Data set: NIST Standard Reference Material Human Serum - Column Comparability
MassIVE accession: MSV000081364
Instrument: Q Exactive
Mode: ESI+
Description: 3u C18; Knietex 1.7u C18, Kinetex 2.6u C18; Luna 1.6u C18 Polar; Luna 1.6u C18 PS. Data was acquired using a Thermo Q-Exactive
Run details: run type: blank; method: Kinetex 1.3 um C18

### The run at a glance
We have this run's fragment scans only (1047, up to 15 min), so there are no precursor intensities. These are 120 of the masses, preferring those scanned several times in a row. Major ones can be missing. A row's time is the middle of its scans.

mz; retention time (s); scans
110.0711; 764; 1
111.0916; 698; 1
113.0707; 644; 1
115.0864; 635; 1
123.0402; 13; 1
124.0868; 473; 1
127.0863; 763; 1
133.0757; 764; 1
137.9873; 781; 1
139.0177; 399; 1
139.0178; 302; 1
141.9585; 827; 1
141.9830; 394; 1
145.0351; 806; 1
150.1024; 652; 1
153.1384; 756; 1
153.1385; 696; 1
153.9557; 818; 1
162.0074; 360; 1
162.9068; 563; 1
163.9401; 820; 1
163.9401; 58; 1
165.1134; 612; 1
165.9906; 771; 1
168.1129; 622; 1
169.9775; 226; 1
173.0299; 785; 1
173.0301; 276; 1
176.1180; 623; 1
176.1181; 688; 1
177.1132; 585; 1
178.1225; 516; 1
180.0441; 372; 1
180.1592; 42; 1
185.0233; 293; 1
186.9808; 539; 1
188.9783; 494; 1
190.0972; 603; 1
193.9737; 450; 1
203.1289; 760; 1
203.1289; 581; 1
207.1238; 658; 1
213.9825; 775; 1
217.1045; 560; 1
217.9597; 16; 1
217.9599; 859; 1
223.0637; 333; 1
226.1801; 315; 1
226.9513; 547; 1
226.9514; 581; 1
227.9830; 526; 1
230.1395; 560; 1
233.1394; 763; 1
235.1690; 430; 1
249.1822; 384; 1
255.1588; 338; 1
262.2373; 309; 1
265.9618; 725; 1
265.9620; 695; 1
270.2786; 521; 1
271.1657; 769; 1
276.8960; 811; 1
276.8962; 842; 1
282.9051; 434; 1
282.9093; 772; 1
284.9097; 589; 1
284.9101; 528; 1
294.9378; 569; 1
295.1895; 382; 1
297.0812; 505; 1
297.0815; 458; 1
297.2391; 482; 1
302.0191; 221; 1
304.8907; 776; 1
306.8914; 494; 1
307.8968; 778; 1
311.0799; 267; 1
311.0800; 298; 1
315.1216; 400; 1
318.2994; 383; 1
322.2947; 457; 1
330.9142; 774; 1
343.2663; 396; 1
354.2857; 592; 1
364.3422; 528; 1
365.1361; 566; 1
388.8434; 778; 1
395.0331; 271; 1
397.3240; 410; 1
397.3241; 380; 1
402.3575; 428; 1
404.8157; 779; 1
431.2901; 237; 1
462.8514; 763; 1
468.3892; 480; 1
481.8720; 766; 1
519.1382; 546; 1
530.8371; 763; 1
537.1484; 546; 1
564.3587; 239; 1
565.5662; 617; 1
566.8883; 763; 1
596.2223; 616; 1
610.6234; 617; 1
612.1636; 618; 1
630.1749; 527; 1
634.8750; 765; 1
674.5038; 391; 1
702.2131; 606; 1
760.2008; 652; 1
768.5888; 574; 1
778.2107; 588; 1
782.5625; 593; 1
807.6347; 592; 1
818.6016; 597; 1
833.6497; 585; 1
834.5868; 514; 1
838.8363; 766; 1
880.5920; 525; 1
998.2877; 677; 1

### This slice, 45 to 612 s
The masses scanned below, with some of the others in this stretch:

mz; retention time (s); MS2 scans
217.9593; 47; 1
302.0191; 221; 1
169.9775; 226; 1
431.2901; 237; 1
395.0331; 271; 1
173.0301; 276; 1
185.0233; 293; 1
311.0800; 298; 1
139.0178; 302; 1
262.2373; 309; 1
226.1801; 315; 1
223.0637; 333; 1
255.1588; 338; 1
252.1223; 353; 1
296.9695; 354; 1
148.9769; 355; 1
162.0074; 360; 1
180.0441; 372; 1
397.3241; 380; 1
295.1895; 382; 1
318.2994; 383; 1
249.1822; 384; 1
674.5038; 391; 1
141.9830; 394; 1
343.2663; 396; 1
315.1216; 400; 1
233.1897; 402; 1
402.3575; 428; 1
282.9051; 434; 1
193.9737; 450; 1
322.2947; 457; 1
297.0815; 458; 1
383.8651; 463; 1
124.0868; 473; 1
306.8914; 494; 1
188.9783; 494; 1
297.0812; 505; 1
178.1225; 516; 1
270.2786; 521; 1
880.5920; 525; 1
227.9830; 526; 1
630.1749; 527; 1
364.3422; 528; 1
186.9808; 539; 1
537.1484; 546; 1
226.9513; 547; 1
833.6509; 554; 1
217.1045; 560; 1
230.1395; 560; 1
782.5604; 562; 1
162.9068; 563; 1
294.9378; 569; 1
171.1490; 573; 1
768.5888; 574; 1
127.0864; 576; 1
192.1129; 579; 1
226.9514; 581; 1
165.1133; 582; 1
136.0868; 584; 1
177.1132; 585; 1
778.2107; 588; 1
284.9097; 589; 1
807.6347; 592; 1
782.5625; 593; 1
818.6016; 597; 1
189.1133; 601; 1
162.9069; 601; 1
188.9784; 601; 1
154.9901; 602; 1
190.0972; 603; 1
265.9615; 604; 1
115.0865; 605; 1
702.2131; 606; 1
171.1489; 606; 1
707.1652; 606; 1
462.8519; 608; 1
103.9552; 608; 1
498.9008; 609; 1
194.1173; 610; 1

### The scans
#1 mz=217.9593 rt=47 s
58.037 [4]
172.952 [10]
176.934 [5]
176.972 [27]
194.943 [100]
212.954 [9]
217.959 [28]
Reads as inorganic or metal-containing ion. Estimated probability 0.80.

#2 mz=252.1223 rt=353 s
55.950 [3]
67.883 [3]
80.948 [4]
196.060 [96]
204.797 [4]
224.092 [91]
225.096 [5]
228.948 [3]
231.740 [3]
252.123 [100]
Likely formula C13H17NO4 ([M+H]+, ion C13H18NO4+). A better scan would help confirm this. Estimated probability 0.83.
Ranked candidates for C13H17NO4 [M+H]+: CCOC(=O)c1cc(C(=O)OCC)c(C)nc1C 0.35; other 0.65
Fragment ions: 196.060 C9H10NO4+ (loss of C4H8); 224.092 C11H14NO4+ (loss of C2H4); 252.123 precursor

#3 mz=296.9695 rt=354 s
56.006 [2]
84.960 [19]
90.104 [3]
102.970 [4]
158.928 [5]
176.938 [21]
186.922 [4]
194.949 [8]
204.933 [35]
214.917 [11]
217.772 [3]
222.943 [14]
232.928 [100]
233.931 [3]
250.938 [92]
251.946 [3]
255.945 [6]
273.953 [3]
Reads as inorganic or metal-containing ion. Estimated probability 0.80.

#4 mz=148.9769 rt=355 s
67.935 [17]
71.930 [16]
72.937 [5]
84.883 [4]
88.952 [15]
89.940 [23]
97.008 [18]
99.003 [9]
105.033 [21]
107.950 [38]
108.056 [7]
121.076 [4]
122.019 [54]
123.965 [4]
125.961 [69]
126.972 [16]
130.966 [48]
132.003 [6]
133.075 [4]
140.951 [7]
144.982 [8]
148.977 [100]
Reads as inorganic or metal-containing ion. Estimated probability 0.80.

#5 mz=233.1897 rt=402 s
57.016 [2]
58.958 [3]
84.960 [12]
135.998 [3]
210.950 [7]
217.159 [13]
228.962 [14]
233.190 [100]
Tentative composition C16H25O+. A better scan would help confirm this.

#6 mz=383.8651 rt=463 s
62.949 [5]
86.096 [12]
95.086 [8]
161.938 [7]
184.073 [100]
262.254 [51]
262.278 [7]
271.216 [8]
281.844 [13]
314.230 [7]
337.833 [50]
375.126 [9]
Not annotated.

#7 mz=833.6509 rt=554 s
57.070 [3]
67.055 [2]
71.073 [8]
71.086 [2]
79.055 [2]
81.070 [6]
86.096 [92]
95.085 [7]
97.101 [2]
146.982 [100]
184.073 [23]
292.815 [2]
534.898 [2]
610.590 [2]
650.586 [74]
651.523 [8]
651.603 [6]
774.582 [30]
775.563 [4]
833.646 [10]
Likely formula C47H91N2O6P ([M+Na]+, ion C47H91N2NaO6P+). Estimated probability 0.97. Class: Sphingolipids.
Fragment ions: 81.070 C6H9+; 86.096 C5H12N+; 95.085 C7H11+; 146.982 C2H5NaO4P+; 774.582 C44H82NNaO6P+ (loss of C3H9N); 833.646 precursor

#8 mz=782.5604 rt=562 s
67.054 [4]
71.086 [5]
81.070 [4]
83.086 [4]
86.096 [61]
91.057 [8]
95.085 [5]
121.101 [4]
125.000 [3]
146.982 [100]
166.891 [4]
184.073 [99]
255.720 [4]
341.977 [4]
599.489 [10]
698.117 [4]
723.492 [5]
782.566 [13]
Ion formula C42H82NNaO8P+; adduct and structure open. Estimated probability 0.95. Class: Glycerophospholipids.
Fragment ions: 67.054 C5H7+; 71.086 C5H11+; 86.096 C5H12N+; 95.085 C7H11+; 146.982 C2H5NaO4P+; 723.492 C39H73NaO8P+ (loss of C3H9N); 782.566 precursor

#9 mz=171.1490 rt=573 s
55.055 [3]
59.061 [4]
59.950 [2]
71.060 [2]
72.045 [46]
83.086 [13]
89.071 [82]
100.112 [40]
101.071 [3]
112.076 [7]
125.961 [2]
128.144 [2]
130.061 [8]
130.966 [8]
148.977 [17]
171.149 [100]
Likely formula C9H18N2O ([M+H]+, ion C9H19N2O+). Estimated probability 0.92.
Fragment ions: 59.061 C2H7N2+; 72.045 C3H6NO+ (loss of C6H13N); 83.086 C6H11+ (loss of C3H8N2O); 89.071 C3H9N2O+ (loss of C6H10); 100.112 C6H14N+ (loss of C3H5NO); 112.076 C6H10NO+ (loss of C3H9N); 171.149 precursor

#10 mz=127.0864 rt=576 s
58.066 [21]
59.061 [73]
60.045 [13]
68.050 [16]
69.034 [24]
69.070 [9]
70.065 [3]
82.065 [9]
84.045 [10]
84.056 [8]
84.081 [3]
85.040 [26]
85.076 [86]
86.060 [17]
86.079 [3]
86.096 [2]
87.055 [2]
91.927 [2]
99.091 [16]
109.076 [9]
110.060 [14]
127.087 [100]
Likely formula C6H10N2O ([M+H]+, ion C6H11N2O+). Estimated probability 0.91.
Ranked candidates for C6H10N2O [M+H]+: 2,4-dimethyl-4,5-dihydro-1H-pyrimidin-6-one, CC1=NC(C)CC(=O)N1 0.45; 2-methyl-1,4,5,6-tetrahydro-1,3-diazepin-7-one, CC1=NCCCC(=O)N1 0.06; other 0.49
Fragment ions: 58.066 C3H8N+ (loss of C3H3NO); 59.061 C2H7N2+ (loss of C4H4O); 60.045 C2H6NO+ (loss of C4H5N); 68.050 C4H6N+ (loss of C2H5NO); 69.034 C4H5O+ (loss of C2H6N2); 69.070 C5H9+ (loss of CH2N2O); 82.065 C5H8N+ (loss of CH3NO); 84.045 C4H6NO+ (loss of C2H5N); 85.040 C3H5N2O+ (loss of C3H6); 85.076 C4H9N2+ (loss of C2H2O); 86.060 C4H8NO+ (loss of C2H3N); 99.091 C5H11N2+ (loss of CO); 109.076 C6H9N2+ (loss of H2O); 110.060 C6H8NO+ (loss of NH3); 127.087 precursor

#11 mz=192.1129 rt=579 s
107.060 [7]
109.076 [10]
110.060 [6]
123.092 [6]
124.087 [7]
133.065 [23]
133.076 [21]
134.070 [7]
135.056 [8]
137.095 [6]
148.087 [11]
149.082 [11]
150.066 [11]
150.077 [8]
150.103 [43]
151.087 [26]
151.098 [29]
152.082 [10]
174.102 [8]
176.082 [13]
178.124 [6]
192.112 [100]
Ion formula C10H14N3O+; adduct and structure open. Estimated probability 0.98.
Fragment ions: 107.060 C6H7N2+ (loss of C4H7NO); 109.076 C6H9N2+ (loss of C4H5NO); 110.060 C6H8NO+ (loss of C4H6N2); 123.092 C7H11N2+ (loss of C3H3NO); 124.087 C6H10N3+ (loss of C4H4O); 133.065 C9H9O+ (loss of CH5N3); 133.076 C8H9N2+ (loss of C2H5NO); 135.056 C7H7N2O+ (loss of C3H7N); 148.087 C8H10N3+ (loss of C2H4O); 150.066 C7H8N3O+ (loss of C3H6); 150.103 C8H12N3+ (loss of C2H2O); 151.087 C8H11N2O+ (loss of C2H3N); 151.098 C9H13NO+•; 152.082 C7H10N3O+ (loss of C3H4); 174.102 C10H12N3+ (loss of H2O); 176.082 C9H10N3O+ (loss of CH4); 192.112 precursor

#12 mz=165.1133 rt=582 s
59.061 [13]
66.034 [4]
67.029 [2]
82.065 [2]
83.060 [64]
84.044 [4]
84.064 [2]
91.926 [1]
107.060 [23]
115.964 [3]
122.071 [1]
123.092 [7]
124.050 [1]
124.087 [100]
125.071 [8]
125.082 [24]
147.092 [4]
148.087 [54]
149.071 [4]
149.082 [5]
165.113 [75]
Ion formula C8H13N4+; adduct and structure open. Estimated probability 1.00.
Fragment ions: 59.061 C2H7N2+; 66.034 C4H4N+ (loss of C4H9N3); 83.060 C4H7N2+ (loss of C4H6N2); 107.060 C6H7N2+ (loss of C2H6N2); 123.092 C7H11N2+ (loss of CH2N2); 124.087 C6H10N3+ (loss of C2H3N); 125.082 C5H9N4+ (loss of C3H4); 148.087 C8H10N3+ (loss of NH3); 149.082 C7H9N4+ (loss of CH4); 165.113 precursor

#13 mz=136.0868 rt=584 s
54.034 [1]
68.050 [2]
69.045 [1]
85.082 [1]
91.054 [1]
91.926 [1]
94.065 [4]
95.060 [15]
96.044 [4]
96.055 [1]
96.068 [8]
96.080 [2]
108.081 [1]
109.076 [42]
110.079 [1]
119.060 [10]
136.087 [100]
Ion formula C7H10N3+; adduct and structure open. Estimated probability 1.00.
Fragment ions: 68.050 C4H6N+ (loss of C3H4N2); 94.065 C6H8N+ (loss of CH2N2); 95.060 C5H7N2+ (loss of C2H3N); 96.080 C6H10N+ (loss of CN2); 109.076 C6H9N2+ (loss of HCN); 119.060 C7H7N2+ (loss of NH3); 136.087 precursor

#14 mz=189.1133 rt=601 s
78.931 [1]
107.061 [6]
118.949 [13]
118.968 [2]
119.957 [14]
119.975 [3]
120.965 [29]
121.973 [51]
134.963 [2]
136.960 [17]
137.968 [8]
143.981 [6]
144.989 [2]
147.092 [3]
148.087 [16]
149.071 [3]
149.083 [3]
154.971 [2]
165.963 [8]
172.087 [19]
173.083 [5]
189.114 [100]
Reads as inorganic or metal-containing ion. Estimated probability 0.80.

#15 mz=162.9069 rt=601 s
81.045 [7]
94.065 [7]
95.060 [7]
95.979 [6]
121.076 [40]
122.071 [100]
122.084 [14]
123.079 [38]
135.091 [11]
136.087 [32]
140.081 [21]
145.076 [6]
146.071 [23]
Unknown.

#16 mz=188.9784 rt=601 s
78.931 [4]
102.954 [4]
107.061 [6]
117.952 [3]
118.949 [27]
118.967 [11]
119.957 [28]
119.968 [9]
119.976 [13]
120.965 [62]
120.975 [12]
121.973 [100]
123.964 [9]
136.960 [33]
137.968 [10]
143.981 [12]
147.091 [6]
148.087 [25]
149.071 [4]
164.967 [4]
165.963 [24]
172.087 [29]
Reads as inorganic or metal-containing ion. Estimated probability 0.80.

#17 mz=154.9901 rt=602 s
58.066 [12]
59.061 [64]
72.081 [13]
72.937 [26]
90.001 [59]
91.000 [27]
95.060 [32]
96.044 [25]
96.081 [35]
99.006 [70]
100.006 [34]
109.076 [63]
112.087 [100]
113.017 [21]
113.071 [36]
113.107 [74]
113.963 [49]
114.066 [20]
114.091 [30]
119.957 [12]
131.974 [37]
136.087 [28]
Likely iron adduct ion: FeC4H7N2O+. A better scan would help confirm this. Estimated probability 0.91.

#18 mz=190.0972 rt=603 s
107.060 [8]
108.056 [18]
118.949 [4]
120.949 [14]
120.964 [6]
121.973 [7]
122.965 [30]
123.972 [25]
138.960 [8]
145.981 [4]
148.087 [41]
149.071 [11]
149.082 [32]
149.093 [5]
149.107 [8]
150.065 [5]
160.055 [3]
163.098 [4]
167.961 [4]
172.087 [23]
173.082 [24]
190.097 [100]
Tentative composition C10H12N3O+.

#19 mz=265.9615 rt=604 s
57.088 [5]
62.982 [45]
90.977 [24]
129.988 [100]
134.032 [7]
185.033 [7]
Reads as inorganic or metal-containing ion. Estimated probability 0.80.

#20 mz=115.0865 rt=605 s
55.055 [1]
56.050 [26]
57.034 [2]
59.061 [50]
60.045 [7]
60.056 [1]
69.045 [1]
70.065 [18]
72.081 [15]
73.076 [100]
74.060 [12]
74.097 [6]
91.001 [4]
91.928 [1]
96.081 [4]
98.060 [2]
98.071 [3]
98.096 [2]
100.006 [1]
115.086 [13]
Likely formula C5H10N2O ([M+H]+, ion C5H11N2O+). Estimated probability 0.89.
Ranked candidates for C5H10N2O [M+H]+: N-(1-aminopropylidene)acetamide, CCC(N)=NC(C)=O 0.12; N-ethanimidoyl-N-methylacetamide, CC(=N)N(C)C(C)=O 0.05; other 0.83
Fragment ions: 56.050 C3H6N+ (loss of C2H5NO); 59.061 C2H7N2+ (loss of C3H4O); 60.045 C2H6NO+ (loss of C3H5N); 70.065 C4H8N+ (loss of CH3NO); 72.081 C4H10N+ (loss of HNCO); 73.076 C3H9N2+ (loss of C2H2O); 74.060 C3H8NO+ (loss of C2H3N); 115.086 precursor

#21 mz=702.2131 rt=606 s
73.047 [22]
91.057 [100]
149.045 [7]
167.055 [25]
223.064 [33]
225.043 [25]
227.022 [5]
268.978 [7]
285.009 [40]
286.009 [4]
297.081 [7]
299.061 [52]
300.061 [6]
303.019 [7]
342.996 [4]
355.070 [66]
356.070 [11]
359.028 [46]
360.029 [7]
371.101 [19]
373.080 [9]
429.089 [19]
Reads as siloxane background ion. Estimated probability 0.95.

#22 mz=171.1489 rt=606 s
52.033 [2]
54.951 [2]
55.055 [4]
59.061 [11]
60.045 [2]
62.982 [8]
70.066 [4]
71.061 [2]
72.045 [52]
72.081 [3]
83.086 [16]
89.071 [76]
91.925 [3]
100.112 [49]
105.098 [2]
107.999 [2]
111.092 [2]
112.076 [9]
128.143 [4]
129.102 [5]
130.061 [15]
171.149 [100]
Likely formula C9H18N2O ([M+H]+, ion C9H19N2O+). Estimated probability 0.93.
Fragment ions: 55.055 C4H7+; 59.061 C2H7N2+; 70.066 C4H8N+; 72.045 C3H6NO+ (loss of C6H13N); 83.086 C6H11+ (loss of C3H8N2O); 89.071 C3H9N2O+ (loss of C6H10); 100.112 C6H14N+ (loss of C3H5NO); 112.076 C6H10NO+ (loss of C3H9N); 128.143 C8H18N+ (loss of HNCO); 129.102 C6H13N2O+ (loss of C3H6); 171.149 precursor

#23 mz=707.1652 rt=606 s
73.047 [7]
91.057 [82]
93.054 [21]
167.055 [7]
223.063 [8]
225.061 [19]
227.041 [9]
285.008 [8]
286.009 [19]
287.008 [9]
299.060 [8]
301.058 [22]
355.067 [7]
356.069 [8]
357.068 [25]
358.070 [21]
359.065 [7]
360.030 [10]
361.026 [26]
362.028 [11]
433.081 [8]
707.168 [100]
Ranked ion formulas (unconfirmed): C32H35O16S+ 0.13.

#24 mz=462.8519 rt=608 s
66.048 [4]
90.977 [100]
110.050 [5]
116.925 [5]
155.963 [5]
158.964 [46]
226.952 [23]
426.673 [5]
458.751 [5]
Likely salt cluster ion: C4H8O10Cl2Na6K+. Estimated probability 0.87.

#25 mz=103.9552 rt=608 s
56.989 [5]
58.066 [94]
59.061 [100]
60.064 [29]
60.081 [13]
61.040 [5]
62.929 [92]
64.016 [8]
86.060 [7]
Reads as inorganic or metal-containing ion. A better scan would help confirm this. Estimated probability 0.73.

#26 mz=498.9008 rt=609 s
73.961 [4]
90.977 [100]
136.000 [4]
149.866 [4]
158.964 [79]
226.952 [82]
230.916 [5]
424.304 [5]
Reads as salt cluster ion. Estimated probability 0.96.

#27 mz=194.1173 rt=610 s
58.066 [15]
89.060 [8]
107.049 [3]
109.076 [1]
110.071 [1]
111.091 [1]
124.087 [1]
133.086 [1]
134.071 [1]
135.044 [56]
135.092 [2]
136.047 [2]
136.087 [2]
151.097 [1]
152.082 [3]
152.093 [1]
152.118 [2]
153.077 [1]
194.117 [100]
Ion formula C11H16NO2+; adduct and structure open. Estimated probability 1.00.
Ranked candidates for C11H16NO2 [M]+: (4-carboxyphenyl)methyl-trimethylazanium, C[N+](C)(C)Cc1ccc(C(=O)O)cc1 0.34; other 0.66
Fragment ions: 58.066 C3H8N+; 107.049 C7H7O+ (loss of C4H9NO); 135.044 C8H7O2+ (loss of C3H9N); 194.117 precursor

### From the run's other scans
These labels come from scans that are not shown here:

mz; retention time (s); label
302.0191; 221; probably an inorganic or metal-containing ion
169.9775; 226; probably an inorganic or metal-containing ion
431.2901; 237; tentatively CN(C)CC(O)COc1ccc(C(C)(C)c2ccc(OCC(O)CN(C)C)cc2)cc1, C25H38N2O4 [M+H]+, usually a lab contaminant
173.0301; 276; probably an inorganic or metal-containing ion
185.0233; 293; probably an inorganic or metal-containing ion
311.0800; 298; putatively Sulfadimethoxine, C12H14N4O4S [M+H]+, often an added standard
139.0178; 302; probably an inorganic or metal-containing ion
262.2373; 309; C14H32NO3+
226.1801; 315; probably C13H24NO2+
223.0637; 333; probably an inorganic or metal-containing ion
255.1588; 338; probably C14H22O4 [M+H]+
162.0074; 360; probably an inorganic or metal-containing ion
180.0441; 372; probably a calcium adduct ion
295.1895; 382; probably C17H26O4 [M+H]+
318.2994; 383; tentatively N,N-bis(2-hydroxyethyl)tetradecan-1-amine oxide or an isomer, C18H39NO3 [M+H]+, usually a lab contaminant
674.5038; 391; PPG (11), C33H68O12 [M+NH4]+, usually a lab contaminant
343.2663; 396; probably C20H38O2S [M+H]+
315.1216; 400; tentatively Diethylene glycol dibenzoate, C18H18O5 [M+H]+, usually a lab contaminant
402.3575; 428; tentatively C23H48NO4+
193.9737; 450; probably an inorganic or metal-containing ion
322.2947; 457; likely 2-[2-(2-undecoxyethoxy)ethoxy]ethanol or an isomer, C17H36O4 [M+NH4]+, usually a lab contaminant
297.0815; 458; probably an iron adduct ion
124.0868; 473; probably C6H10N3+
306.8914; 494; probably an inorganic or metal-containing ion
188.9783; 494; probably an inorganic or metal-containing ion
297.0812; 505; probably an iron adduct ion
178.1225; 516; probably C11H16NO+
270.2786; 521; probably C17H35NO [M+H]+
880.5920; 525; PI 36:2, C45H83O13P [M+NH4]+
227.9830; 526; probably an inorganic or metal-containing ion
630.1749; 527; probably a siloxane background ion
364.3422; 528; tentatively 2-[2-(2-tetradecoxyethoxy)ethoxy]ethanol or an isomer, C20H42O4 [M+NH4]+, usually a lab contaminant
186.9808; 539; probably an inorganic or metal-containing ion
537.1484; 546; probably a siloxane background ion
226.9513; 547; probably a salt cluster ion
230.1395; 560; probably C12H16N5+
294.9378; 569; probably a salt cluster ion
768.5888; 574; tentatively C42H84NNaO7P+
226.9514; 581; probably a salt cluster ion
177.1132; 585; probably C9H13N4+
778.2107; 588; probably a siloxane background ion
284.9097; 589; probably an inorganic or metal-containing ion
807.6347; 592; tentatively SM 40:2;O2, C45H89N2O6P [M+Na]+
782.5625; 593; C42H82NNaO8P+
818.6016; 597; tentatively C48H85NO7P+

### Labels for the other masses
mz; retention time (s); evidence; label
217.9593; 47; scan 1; probably an inorganic or metal-containing ion
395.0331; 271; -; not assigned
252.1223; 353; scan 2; probably C13H17NO4 [M+H]+
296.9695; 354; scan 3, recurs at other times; probably an inorganic or metal-containing ion (perhaps background, or a peak's tail)
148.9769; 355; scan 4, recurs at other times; probably an inorganic or metal-containing ion (perhaps background, or a peak's tail)
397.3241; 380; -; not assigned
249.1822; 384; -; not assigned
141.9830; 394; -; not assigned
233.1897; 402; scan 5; tentatively C16H25O+
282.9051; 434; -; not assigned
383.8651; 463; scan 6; not assigned
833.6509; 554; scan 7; probably C47H91N2O6P [M+Na]+
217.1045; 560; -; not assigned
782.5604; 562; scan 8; C42H82NNaO8P+
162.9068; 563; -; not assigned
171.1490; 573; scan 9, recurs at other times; probably C9H18N2O [M+H]+ (perhaps background, or a peak's tail)
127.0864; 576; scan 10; probably C6H10N2O [M+H]+
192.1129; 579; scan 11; C10H14N3O+
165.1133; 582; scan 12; C8H13N4+
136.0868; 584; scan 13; C7H10N3+
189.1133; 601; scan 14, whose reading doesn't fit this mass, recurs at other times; not assigned (perhaps background, or a peak's tail)
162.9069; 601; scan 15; not assigned
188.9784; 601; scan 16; probably an inorganic or metal-containing ion
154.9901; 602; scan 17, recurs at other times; probably an iron adduct ion (perhaps background, or a peak's tail)
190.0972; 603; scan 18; tentatively C10H12N3O+
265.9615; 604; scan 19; probably an inorganic or metal-containing ion
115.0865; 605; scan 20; probably C5H10N2O [M+H]+
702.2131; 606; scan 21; probably a siloxane background ion
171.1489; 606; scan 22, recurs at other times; probably C9H18N2O [M+H]+ (perhaps background, or a peak's tail)
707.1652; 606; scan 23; not assigned
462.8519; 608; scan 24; probably a salt cluster ion
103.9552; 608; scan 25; probably an inorganic or metal-containing ion
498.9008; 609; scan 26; probably a salt cluster ion
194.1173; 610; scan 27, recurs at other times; C11H16NO2+ (perhaps background, or a peak's tail)